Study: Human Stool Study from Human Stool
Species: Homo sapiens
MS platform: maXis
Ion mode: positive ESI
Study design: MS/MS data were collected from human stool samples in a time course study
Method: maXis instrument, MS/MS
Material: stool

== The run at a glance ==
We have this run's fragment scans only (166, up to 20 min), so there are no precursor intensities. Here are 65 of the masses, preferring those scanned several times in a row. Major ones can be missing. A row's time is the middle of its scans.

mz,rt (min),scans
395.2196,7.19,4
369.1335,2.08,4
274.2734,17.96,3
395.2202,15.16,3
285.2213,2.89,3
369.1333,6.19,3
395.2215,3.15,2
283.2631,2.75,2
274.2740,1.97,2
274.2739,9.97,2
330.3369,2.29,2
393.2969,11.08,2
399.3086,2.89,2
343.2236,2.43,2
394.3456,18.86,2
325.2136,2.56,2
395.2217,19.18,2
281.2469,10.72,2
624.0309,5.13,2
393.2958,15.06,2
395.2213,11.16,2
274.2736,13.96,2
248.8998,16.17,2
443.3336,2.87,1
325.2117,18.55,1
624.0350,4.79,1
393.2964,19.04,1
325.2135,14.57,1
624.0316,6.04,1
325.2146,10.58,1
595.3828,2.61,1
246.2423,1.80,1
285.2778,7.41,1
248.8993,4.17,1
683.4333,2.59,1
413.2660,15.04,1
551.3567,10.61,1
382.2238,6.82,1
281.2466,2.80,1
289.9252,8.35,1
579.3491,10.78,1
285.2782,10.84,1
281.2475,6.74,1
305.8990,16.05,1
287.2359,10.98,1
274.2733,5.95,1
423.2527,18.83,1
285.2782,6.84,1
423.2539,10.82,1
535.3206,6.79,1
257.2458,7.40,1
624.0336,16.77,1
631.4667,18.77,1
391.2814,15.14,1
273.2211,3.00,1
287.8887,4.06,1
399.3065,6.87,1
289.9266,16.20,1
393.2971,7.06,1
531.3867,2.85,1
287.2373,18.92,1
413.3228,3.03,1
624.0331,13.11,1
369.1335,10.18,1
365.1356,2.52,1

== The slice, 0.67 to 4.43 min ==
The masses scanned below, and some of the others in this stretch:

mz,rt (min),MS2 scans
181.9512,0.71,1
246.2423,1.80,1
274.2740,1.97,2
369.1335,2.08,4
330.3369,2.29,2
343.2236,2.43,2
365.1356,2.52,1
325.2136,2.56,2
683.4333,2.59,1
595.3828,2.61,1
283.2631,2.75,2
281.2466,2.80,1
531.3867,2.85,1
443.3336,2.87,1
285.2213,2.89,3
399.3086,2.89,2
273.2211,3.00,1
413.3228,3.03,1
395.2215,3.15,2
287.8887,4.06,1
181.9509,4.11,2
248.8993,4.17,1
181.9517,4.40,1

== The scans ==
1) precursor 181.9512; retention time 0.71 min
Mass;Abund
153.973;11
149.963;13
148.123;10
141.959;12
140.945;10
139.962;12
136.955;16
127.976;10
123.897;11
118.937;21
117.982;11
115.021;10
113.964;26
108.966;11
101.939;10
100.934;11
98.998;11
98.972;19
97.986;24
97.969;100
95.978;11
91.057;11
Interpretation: Likely inorganic or metal-containing ion. A better scan would help confirm this.

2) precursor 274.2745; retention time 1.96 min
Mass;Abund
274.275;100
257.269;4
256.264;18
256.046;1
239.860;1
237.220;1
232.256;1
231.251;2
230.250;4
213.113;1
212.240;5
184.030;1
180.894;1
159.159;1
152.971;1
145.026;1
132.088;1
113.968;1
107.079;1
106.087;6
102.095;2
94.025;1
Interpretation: Ion C16H36NO2+, likely [M+H]+ of C16H35NO2; structure open.
Possible structures (probability):
- Lauryldiethanolamine, CCCCCCCCCCCCN(CCO)CCO as [M+H]+ (0.22)
- Palmitic acid, CCCCCCCCCCCCCCCC(=O)O as [M+NH4]+ (0.04)
- other (0.74)
Assigned peaks:
- 274.275 C16H36NO2+ precursor
- 256.264 C16H34NO+ (loss of H2O)
- 230.250 C14H32NO+ (loss of C2H4O)
- 106.087 C4H12NO2+

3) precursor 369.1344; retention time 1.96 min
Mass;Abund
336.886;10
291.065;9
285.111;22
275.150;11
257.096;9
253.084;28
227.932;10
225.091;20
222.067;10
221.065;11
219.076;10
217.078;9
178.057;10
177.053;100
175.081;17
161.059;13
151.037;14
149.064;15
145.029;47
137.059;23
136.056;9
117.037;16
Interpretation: Ion C21H21O6+, likely [M+H]+ of C21H20O6; structure open.
Possible structures for C21H20O6 [M+H]+ (probability):
- COc1cc(C=CC(=O)CC(=O)C=Cc2cccc(O)c2OC)ccc1O (0.14)
- COc1cc(C=CC(=O)CC(=O)C=Cc2ccc(O)cc2OC)ccc1O (0.08)
- COc1ccc(C=CC(=O)CC(=O)C=Cc2cccc(O)c2OC)cc1O (0.06)
- COc1cc(C=CC(=O)CC(=O)C=Cc2ccc(O)c(CO)c2)ccc1O (0.05)
- COc1ccc(C=CC(=O)CC(=O)C=Cc2ccc(O)c(OC)c2)cc1O (0.05)
- other (0.62)
Assigned peaks:
- 291.065 C18H11O4+
- 285.111 C17H17O4+ (loss of C4H4O2)
- 257.096 C19H13O+
- 253.084 C16H13O3+
- 225.091 C15H13O2+
- 177.053 C10H9O3+
- 161.059 C10H9O2+
- 151.037 C8H7O3+
- 145.029 C9H5O2+
- 137.059 C8H9O2+

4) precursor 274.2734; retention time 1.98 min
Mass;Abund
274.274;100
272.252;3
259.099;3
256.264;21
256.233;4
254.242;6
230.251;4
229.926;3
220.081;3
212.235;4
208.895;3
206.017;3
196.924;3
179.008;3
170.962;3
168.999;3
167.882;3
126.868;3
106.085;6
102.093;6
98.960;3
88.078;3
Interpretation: Ion formula probably C16H36NO2+.

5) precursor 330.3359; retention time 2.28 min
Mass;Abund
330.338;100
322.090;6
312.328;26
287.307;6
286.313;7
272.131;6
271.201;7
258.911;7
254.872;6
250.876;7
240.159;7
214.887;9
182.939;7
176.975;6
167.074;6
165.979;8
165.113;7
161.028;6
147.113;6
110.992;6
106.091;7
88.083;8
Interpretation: Ion formula probably C20H44NO2+.

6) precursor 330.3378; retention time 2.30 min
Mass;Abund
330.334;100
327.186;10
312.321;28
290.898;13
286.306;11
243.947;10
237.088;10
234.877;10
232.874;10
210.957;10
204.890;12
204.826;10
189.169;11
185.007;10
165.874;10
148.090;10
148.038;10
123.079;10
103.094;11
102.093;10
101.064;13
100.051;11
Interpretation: Ion formula probably C20H44NO2+. A better scan would help confirm this.

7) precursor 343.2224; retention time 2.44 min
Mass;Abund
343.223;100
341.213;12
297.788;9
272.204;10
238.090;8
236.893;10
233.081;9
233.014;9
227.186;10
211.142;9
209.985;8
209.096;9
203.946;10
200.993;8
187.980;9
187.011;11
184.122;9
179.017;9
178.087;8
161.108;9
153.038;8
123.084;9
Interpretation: Ion formula probably C20H32NaO3+. Another ion of the same compound would help confirm this.

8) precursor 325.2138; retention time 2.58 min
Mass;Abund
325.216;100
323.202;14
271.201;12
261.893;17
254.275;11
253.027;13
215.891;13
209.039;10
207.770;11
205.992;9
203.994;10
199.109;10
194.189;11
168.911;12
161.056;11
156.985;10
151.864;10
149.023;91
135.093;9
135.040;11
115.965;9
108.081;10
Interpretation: The ion is C20H30NaO2+. Another ion of the same compound would help confirm this. Some main peaks are unassigned, so the spectrum may be mixed.

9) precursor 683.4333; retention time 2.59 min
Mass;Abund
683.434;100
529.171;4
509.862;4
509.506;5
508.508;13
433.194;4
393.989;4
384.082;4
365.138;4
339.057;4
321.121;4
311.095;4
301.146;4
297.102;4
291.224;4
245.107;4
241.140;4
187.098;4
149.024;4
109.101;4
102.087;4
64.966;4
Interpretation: Ion formula probably C35H64NaO11+. Another ion of the same compound would help confirm this.

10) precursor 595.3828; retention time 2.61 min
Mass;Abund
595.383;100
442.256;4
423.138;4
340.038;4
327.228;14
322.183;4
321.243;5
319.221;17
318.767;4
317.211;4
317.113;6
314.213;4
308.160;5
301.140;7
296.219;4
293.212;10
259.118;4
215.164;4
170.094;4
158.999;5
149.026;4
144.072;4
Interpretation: Ion formula probably C31H56NaO9+. Another ion of the same compound would help confirm this.

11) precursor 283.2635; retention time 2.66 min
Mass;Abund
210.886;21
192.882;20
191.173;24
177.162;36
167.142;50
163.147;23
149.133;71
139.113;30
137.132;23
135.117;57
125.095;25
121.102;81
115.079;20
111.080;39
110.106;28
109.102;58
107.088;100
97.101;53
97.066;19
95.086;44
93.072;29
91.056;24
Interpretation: The ion is C18H35O2+. A better scan would help confirm this.
Assigned peaks:
- 167.142 C11H19O+
- 149.133 C11H17+
- 139.113 C9H15O+
- 137.132 C10H17+
- 135.117 C10H15+
- 125.095 C8H13O+
- 121.102 C9H13+
- 111.080 C7H11O+
- 109.102 C8H13+
- 97.101 C7H13+
- 97.066 C6H9O+
- 95.086 C7H11+
- 91.056 C7H7+

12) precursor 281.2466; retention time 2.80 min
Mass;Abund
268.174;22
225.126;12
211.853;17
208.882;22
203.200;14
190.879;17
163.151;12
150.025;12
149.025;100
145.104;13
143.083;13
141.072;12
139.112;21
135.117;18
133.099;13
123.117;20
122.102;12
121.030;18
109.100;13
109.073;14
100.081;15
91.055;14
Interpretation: Neutral losses: C6H6 to 203.200. No confident formula. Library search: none.

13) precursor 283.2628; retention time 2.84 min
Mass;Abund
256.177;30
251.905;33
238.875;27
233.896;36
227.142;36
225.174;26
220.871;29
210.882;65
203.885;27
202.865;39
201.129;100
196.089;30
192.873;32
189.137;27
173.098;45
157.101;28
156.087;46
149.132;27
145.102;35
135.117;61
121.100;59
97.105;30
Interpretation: Ion formula probably C18H35O2+. A better scan would help confirm this. Some main peaks are unassigned, so the spectrum may be mixed.

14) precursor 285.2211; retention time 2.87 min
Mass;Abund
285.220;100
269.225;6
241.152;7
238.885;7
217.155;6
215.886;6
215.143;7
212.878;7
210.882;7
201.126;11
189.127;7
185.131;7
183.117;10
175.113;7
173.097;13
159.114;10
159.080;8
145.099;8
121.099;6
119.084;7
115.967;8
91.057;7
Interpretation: Ion formula probably C20H29O+.

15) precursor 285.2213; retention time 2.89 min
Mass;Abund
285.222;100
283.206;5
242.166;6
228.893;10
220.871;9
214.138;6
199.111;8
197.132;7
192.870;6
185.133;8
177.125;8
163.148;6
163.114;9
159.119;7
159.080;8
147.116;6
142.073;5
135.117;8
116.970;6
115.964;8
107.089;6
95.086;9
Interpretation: Ion formula probably C20H29O+.

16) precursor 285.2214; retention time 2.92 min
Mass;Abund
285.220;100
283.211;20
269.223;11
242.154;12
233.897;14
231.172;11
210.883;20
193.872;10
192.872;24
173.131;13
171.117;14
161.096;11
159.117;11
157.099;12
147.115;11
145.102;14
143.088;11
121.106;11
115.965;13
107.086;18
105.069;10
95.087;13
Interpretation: Ion formula probably C20H29O+.

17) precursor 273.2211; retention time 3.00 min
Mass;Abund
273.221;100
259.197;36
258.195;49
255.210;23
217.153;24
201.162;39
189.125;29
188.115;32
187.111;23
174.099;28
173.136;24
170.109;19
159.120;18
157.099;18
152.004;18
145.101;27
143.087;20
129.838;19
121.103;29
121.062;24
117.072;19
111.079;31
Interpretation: Ion formula probably C19H29O+. Some main peaks are unassigned, so the spectrum may be mixed.

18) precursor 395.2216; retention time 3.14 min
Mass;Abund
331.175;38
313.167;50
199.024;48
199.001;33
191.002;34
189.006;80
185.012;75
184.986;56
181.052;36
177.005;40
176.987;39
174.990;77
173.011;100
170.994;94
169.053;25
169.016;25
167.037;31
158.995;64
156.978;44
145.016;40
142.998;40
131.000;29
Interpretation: Likely metal adduct ion. A better scan would help confirm this.

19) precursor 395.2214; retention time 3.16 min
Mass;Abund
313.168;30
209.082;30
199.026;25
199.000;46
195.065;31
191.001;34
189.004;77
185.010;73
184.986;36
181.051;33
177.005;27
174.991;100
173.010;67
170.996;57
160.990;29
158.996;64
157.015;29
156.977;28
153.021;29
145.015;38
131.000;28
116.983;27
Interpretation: Likely metal adduct ion. A better scan would help confirm this.

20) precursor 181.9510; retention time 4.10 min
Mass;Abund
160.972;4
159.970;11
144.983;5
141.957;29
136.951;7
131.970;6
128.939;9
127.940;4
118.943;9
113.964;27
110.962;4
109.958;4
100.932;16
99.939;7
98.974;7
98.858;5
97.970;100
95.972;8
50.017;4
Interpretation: Likely inorganic or metal-containing ion.

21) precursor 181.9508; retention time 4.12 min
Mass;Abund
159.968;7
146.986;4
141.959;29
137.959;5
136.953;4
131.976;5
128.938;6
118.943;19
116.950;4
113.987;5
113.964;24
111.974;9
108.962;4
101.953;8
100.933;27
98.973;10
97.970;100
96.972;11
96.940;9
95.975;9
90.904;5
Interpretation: Likely inorganic or metal-containing ion.

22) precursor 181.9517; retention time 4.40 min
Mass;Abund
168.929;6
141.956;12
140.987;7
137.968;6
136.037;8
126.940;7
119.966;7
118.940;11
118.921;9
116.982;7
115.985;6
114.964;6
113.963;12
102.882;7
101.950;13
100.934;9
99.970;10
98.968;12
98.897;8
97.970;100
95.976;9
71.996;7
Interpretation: Likely inorganic or metal-containing ion. A better scan would help confirm this.

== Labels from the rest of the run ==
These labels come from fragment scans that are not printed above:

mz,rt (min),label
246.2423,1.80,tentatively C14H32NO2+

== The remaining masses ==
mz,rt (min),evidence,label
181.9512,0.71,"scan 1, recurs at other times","probably an inorganic or metal-containing ion (perhaps background, or a peak's tail)"
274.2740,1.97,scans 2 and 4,probably C16H35NO2 [M+H]+
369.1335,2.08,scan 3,probably C21H20O6 [M+H]+
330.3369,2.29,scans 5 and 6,tentatively C20H44NO2+
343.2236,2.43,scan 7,tentatively C20H32NaO3+
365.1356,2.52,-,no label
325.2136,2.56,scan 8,probably C20H30NaO2+ (the spectrum may be mixed)
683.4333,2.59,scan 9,tentatively C35H64NaO11+
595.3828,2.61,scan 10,tentatively C31H56NaO9+
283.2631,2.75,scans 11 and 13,probably C18H35O2+
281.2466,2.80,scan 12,no label
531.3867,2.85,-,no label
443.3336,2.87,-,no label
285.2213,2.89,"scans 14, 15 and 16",tentatively C20H29O+
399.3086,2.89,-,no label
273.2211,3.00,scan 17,tentatively C19H29O+ (the spectrum may be mixed)
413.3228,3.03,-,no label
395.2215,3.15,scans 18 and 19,probably a metal adduct ion
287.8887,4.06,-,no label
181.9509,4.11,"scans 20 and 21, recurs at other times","probably an inorganic or metal-containing ion (perhaps background, or a peak's tail)"
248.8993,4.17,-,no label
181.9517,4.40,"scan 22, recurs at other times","probably an inorganic or metal-containing ion (perhaps background, or a peak's tail)"